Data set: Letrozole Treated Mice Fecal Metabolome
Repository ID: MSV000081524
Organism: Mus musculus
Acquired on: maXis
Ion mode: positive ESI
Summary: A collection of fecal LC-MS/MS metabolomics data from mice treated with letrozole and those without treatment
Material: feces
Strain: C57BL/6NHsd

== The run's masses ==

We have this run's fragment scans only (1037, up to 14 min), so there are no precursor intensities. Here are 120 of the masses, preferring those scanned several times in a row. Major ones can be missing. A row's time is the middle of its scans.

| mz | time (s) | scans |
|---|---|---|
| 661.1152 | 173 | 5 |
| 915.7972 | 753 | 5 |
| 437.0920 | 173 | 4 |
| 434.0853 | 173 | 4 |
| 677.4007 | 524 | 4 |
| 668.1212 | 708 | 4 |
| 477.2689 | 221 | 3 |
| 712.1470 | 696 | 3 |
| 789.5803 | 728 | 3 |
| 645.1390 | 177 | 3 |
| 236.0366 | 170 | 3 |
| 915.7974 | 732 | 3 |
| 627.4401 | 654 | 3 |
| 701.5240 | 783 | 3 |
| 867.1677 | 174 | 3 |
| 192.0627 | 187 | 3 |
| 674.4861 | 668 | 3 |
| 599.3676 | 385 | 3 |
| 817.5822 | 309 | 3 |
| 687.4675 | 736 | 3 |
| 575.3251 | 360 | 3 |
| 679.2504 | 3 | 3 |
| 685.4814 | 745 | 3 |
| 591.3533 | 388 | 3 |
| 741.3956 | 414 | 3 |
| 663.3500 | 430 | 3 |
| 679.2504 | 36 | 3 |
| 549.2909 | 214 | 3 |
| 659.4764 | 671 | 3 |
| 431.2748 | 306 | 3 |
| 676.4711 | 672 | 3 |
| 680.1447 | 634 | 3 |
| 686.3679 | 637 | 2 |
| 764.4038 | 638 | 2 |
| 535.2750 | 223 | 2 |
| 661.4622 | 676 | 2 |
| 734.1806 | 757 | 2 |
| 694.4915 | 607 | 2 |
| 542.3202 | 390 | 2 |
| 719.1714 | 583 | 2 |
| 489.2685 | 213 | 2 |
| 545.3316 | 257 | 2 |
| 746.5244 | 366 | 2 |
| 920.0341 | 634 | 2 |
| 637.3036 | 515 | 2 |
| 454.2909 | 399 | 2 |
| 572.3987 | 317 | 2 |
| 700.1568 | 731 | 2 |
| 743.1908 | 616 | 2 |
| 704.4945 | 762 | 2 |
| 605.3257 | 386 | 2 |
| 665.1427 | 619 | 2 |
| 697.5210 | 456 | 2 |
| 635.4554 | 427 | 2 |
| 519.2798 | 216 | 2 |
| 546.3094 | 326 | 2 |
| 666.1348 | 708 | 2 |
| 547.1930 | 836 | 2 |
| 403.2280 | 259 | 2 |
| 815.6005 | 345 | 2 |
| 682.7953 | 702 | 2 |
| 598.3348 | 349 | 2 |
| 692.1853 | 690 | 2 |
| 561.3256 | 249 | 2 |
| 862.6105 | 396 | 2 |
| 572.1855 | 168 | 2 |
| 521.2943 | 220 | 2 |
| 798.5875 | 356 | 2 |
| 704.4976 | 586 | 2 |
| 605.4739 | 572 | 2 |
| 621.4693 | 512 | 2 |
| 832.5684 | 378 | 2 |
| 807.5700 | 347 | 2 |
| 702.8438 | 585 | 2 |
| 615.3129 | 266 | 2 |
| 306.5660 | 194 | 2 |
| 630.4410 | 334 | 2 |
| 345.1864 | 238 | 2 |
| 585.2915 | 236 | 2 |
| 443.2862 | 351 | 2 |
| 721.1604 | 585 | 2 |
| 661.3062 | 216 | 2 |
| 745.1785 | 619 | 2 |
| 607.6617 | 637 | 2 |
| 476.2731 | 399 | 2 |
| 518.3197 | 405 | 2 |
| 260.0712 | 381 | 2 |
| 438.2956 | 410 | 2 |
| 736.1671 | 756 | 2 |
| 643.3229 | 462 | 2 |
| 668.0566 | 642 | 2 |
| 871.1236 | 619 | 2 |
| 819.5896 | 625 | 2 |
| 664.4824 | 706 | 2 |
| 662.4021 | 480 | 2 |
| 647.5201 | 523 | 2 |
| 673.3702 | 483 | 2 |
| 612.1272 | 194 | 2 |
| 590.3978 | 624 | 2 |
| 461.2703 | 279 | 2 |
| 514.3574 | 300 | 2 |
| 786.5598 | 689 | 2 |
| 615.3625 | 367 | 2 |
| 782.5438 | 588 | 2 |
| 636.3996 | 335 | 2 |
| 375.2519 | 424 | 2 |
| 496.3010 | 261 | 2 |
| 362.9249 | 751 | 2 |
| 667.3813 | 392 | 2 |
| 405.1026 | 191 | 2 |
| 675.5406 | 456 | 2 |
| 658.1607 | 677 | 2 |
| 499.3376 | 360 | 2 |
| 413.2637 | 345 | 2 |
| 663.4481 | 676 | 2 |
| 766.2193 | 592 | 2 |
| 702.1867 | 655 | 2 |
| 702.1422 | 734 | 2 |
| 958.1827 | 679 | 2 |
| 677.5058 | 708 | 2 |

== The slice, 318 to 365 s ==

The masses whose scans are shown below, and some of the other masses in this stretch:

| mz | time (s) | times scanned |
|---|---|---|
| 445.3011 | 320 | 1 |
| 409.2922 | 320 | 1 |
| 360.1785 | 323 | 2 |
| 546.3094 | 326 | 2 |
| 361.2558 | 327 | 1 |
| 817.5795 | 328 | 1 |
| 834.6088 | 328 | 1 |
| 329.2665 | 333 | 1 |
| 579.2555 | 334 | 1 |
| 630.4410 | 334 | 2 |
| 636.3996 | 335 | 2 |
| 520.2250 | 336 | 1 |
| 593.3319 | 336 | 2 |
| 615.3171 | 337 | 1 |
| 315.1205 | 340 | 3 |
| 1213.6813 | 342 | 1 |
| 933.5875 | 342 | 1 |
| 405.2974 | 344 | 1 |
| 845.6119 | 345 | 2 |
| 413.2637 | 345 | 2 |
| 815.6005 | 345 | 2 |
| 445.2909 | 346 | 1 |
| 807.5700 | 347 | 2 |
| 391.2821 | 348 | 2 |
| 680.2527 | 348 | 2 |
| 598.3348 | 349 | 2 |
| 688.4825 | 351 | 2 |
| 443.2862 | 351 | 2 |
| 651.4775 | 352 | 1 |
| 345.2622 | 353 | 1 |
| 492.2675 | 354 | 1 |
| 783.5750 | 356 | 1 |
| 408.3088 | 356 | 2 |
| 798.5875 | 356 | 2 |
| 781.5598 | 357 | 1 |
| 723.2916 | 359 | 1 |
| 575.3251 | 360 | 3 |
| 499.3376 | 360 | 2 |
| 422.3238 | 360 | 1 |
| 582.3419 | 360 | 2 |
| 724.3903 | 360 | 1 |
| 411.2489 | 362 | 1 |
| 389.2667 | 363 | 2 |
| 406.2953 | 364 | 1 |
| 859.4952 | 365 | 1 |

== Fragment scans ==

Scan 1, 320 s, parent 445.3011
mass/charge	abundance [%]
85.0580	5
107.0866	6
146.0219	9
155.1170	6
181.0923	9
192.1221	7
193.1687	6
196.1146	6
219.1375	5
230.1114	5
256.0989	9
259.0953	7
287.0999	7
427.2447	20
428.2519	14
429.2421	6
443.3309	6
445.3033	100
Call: By mass alone: 155.1170 C8H15N2O+. Formula: undetermined. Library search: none.

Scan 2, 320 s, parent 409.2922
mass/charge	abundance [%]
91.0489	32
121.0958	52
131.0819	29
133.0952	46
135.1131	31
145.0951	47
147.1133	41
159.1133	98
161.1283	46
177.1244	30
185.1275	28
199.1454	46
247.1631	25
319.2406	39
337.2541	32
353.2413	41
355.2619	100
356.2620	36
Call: Composition C24H41O5+; not identified further. Some main peaks are unassigned, so the spectrum may be mixed.

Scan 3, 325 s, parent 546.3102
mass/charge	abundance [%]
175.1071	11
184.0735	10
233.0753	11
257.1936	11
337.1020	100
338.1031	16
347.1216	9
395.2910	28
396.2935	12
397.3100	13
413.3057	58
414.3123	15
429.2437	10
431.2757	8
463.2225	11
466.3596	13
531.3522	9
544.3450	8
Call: Best ion formula, uncertain: C27H48NO8S+. A better scan would help confirm this.

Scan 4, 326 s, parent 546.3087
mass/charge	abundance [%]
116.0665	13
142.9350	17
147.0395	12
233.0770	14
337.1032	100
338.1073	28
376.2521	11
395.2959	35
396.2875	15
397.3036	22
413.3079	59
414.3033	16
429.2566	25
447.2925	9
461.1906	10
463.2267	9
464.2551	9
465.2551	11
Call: Best ion formula, uncertain: C27H48NO8S+. A better scan would help confirm this.

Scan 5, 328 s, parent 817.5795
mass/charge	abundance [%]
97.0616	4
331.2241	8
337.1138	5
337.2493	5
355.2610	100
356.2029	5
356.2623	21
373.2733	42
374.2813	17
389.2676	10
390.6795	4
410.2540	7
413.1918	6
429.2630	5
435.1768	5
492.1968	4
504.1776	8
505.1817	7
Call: Composition C48H81O10+; not identified further. A better scan would help confirm this. Estimated probability 0.98.
Fragment ions:
331.2241: C21H31O3+
337.2493: C24H33O+
355.2610: C24H35O2+
413.1918: C24H29O6+
429.2630: C19H41O10+
435.1768: C26H27O6+

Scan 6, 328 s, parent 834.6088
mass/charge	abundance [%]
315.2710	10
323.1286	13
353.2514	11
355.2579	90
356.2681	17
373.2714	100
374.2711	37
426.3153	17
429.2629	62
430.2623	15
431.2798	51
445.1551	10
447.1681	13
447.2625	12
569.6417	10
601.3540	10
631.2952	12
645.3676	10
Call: Best ion formula, uncertain: C48H84NO10+. Estimated probability 0.59.
Fragment ions:
323.1286: C13H23O9+
355.2579: C24H35O2+
356.2681: C24H36O2+•
373.2714: C24H37O3+
426.3153: C24H44NO5+
429.2629: C19H41O10+
430.2623: C18H40NO10+
431.2798: C29H37NO2+•
447.2625: C33H35O+

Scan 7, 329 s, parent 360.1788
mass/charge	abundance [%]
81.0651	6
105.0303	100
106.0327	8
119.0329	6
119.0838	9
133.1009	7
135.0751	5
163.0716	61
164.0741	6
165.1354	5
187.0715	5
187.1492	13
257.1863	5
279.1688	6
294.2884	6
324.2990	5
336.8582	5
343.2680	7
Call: Best ion formula, uncertain: C20H26NO5+. Some main peaks are unassigned, so the spectrum may be mixed.

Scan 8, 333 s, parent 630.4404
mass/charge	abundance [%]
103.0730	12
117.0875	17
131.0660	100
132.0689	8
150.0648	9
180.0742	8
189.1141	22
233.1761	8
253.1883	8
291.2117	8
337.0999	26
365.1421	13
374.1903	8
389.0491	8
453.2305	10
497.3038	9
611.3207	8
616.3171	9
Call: Formula: undetermined. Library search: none.

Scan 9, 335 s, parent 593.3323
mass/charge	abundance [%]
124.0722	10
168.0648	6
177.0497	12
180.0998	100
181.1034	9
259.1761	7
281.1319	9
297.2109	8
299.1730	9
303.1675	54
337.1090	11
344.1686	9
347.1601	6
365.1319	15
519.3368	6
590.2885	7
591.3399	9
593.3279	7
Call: C33H45N4O6+; most likely C33H44N4O6 as [M+H]+. No structure assigned. Estimated probability 0.88. Class: Tetrapyrroles and derivatives.
Chance of each structure for C33H44N4O6 [M+H]+:
Urobilinogen, CCC1=C(C)C(Cc2[nH]c(Cc3[nH]c(CC4NC(=O)C(C)=C4CC)c(C)c3CCC(=O)O)c(CCC(=O)O)c2C)NC1=O: 46%
CCC1=C(C)C(Cc2[nH]c(Cc3[nH]c(C=C4NC(=O)C(C)C4CC)c(C)c3CCC(=O)O)c(CCC(=O)O)c2C)NC1=O: 4%
CCC1=C(C)C(Cc2[nH]c(Cc3[nH]c(CC4NC(=O)C(CC)=C4C)c(C)c3CCC(=O)O)c(CCC(=O)O)c2C)NC1=O: 4%
not listed: 46%
Fragment ions:
168.0648: C8H10NO3+
177.0497: C5H9N2O5+
180.0998: C10H14NO2+
259.1761: C16H23N2O+
297.2109: C11H29N4O5+
299.1730: C18H23N2O2+
303.1675: C17H23N2O3+
337.1090: C14H17N4O6+
347.1601: C23H23O3+
593.3279: C33H45N4O6+ precursor

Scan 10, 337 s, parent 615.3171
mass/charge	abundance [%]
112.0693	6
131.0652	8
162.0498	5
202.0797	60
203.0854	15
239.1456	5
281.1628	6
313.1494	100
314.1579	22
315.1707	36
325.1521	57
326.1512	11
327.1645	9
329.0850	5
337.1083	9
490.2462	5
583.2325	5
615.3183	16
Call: Comes out with scan 9, and together they fit one molecule, C33H44N4O6, as [M+H]+ there and [M+Na]+ here. [M+Na]+ of C33H44N4O6; best candidate, uncertain: Urobilinogen, CCC1=C(C)C(Cc2[nH]c(Cc3[nH]c(CC4NC(=O)C(C)=C4CC)c(C)c3CCC(=O)O)c(CCC(=O)O)c2C)NC1=O. Estimated probability 0.53. Class: Tetrapyrroles and derivatives.
Chance of each structure for C33H44N4O6 [M+Na]+:
Urobilinogen, CCC1=C(C)C(Cc2[nH]c(Cc3[nH]c(CC4NC(=O)C(C)=C4CC)c(C)c3CCC(=O)O)c(CCC(=O)O)c2C)NC1=O: 53%
CCC1=C(C)C(Cc2[nH]c(Cc3[nH]c(CC4NC(=O)C(CC)=C4C)c(C)c3CCC(=O)O)c(CCC(=O)O)c2C)NC1=O: 16%
not listed: 31%
Fragment ions:
202.0797: C7H12N3O4+
281.1628: C18H21N2O+
326.1512: C23H20NO+
490.2462: C32H32N3O2+

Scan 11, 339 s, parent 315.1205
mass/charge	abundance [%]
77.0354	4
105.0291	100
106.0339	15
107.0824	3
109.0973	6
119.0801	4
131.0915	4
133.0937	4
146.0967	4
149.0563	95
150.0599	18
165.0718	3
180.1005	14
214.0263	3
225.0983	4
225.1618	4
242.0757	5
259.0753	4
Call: Composition C18H19O5+; not identified further. Some main peaks are unassigned, so the spectrum may be mixed.

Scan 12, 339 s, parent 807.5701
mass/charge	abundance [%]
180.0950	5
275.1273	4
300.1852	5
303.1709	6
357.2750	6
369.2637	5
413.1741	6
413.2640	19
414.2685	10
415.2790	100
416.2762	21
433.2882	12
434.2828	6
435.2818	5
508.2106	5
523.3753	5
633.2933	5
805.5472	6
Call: Best ion formula, uncertain: C48H80NaO8+. Estimated probability 0.88.
Fragment ions:
303.1709: C22H23O+
357.2750: C24H37O2+
414.2685: C24H39NaO4+•
523.3753: C34H51O4+

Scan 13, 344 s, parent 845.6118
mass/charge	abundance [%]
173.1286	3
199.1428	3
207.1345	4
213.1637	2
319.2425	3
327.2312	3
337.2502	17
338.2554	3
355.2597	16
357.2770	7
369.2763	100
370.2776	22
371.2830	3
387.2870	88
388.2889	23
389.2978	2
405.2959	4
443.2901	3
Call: Composition C50H85O10+; not identified further. Estimated probability 0.99. Class: Steroids and steroid derivatives.
Fragment ions:
337.2502: C24H33O+
355.2597: C24H35O2+
357.2770: C24H37O2+
369.2763: C25H37O2+
387.2870: C25H39O3+
405.2959: C25H41O4+

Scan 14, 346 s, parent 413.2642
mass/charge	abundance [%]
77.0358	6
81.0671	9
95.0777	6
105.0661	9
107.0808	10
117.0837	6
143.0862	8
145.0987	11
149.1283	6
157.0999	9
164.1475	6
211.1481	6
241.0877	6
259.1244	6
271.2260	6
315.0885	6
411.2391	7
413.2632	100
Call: Best ion formula, uncertain: C24H38NaO4+.

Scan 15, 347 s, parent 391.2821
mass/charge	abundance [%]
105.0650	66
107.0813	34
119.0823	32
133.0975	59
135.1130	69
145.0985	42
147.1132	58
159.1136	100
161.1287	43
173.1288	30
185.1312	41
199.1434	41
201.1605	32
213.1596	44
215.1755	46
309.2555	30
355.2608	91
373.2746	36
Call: Composition C24H39O4+; not identified further. A better scan would help confirm this. Some main peaks are unassigned, so the spectrum may be mixed.

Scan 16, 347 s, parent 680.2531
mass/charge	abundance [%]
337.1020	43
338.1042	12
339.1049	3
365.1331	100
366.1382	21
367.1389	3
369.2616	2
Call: Ranked ion formulas (unconfirmed): C32H42NO15+, score 0.32. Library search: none.

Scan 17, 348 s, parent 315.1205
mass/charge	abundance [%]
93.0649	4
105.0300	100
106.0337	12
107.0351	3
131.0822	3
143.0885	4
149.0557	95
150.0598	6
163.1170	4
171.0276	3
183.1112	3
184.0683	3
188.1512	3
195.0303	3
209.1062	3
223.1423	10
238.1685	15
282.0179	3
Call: Composition C18H19O5+; not identified further. Some main peaks are unassigned, so the spectrum may be mixed.

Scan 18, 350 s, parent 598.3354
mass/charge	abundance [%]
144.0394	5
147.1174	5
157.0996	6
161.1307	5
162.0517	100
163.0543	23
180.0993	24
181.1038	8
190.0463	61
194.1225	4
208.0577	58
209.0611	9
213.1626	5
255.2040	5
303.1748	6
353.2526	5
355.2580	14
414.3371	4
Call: By mass alone: 161.1307 C12H17+, 157.0996 C12H13+. Formula: undetermined. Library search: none.

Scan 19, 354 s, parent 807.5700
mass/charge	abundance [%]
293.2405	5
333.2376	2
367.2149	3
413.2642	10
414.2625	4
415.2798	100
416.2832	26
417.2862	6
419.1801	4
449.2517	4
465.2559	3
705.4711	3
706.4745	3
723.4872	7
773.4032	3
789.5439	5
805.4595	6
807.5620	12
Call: Composition C48H80NaO8+; not identified further. Estimated probability 1.00. Class: Steroids and steroid derivatives.
Fragment ions:
293.2405: C17H34NaO2+
807.5620: C48H80NaO8+ precursor

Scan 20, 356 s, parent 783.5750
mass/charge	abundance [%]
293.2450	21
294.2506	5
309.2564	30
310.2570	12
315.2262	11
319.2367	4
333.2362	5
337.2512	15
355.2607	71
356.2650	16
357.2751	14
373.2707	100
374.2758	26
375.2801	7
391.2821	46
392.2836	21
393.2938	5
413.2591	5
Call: Best ion formula, uncertain: C48H79O8+. The call may need more than this one scan. Estimated probability 0.61.
Chance of each structure for C48H78O8 [M+H]+:
CC(CCC(=O)O)C1CCC2C3C(O)CC4CC(OC(=O)CCC(C)C5CCC6C7C(O)CC8CC(O)CCC8(C)C7CC(O)C56C)CCC4(C)C3CCC12C: 20%
CC(CCC(=O)OC1CCC2(C)C(C1)CC(O)C1C2CC(O)C2(C)C(C(C)CCC(=O)O)CCC12)C1CCC2C3CCC4CC(O)CCC4(C)C3CC(O)C12C: 5%
CC(CCC(=O)OC1CCC2(C)C(C1)CC(O)C1C2CC(O)C2(C)C(C(C)CCC(=O)O)CCC12)C1CCC2C3C(O)CC4CC(O)CCC4(C)C3CCC12C: 4%
not listed: 71%
Fragment ions:
293.2450: C19H33O2+
309.2564: C23H33+
315.2262: C21H31O2+
319.2367: C24H31+
337.2512: C24H33O+
355.2607: C24H35O2+
357.2751: C24H37O2+
373.2707: C24H37O3+
391.2821: C24H39O4+
393.2938: C24H41O4+

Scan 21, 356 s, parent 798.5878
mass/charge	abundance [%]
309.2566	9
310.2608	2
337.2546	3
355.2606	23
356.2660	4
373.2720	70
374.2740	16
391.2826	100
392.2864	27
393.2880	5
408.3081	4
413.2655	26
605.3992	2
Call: Best ion formula, uncertain: C48H80NO8+. This ion alone may not settle the call. Estimated probability 0.83.
Fragment ions:
355.2606: C24H35O2+
413.2655: C26H37O4+

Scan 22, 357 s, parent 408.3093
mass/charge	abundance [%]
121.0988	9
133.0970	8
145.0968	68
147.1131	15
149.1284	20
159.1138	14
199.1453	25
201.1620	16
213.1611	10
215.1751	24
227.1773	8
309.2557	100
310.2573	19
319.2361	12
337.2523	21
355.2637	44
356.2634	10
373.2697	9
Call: Composition C24H42NO4+; not identified further. A better scan would help confirm this.

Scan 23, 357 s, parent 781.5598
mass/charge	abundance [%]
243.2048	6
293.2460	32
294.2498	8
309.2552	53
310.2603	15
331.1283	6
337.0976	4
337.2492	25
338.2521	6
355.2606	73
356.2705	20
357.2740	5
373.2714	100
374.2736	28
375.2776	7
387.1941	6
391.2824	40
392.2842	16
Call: Composition C48H77O8+; not identified further. Estimated probability 0.94. Class: Steroids and steroid derivatives.
Fragment ions:
293.2460: C19H33O2+
309.2552: C23H33+
331.1283: C22H19O3+
337.2492: C24H33O+
355.2606: C24H35O2+
373.2714: C24H37O3+
391.2824: C24H39O4+

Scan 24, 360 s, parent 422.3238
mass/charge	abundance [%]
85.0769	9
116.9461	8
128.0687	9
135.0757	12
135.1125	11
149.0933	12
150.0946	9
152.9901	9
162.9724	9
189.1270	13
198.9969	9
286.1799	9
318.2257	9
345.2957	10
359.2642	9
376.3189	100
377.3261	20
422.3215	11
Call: Ranked ion formulas (unconfirmed): C25H44NO4+, score 0.34. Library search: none.

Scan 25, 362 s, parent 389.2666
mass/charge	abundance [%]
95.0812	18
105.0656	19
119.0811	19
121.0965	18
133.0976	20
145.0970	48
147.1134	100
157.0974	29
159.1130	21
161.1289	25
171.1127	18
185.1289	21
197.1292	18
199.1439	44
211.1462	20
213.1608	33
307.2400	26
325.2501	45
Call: Best ion formula, uncertain: C24H37O4+. This ion alone may not settle the call. Some main peaks are unassigned, so the spectrum may be mixed.

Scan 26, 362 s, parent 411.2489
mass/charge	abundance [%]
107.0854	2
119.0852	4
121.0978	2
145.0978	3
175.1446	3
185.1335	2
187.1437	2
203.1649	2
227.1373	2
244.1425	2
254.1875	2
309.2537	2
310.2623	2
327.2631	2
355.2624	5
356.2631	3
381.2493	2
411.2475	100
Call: Best ion formula, uncertain: C24H36NaO4+.

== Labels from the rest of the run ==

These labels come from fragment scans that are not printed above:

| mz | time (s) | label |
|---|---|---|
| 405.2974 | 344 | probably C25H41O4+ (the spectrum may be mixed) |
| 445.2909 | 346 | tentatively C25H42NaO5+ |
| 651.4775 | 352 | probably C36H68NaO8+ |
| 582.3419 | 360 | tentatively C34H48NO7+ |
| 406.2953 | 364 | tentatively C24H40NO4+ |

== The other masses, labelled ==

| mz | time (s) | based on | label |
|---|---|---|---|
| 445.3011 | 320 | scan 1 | unknown |
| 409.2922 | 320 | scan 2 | probably C24H41O5+ (the spectrum may be mixed) |
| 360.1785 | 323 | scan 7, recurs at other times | tentatively C20H26NO5+ (the spectrum may be mixed) (perhaps background, or a peak's tail) |
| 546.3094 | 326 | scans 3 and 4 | tentatively C27H48NO8S+ |
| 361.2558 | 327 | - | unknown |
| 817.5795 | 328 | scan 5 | probably C48H81O10+ |
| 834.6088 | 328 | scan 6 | tentatively C48H84NO10+ |
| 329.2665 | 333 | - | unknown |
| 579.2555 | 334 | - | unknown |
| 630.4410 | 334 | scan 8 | unknown |
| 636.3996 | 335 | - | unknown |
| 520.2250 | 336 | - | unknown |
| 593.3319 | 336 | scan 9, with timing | probably [M+H]+ of the molecule that gives 615.3171 (tentatively Urobilinogen) |
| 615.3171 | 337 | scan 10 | tentatively Urobilinogen, C33H44N4O6 [M+Na]+ |
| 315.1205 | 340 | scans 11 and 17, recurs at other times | probably C18H19O5+ (the spectrum may be mixed) (perhaps background, or a peak's tail) |
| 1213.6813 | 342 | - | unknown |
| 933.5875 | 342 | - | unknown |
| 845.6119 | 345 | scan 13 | C50H85O10+ |
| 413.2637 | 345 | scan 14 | tentatively C24H38NaO4+ |
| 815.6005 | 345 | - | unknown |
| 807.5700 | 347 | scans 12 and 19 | tentatively C48H80NaO8+ |
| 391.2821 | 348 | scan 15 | probably C24H39O4+ (the spectrum may be mixed) |
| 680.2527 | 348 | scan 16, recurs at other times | unknown (perhaps background, or a peak's tail) |
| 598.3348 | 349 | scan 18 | unknown |
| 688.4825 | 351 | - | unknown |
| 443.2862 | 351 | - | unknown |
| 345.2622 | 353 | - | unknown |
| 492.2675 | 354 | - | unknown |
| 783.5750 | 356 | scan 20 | tentatively C48H79O8+ |
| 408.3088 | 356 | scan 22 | probably C24H42NO4+ |
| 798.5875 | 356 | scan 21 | tentatively C48H80NO8+ |
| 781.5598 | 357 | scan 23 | C48H77O8+ |
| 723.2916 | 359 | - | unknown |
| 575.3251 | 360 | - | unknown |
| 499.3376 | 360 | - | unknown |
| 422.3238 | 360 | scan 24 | unknown |
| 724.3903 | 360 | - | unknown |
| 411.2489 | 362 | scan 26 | tentatively C24H36NaO4+ |
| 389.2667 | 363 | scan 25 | tentatively C24H37O4+ (the spectrum may be mixed) |
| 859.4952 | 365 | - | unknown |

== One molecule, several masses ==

- At 337 s, 2 masses probably come from one molecule, tentatively Urobilinogen (C33H44N4O6): 615.3171 [M+Na]+ and 593.3319 [M+H]+.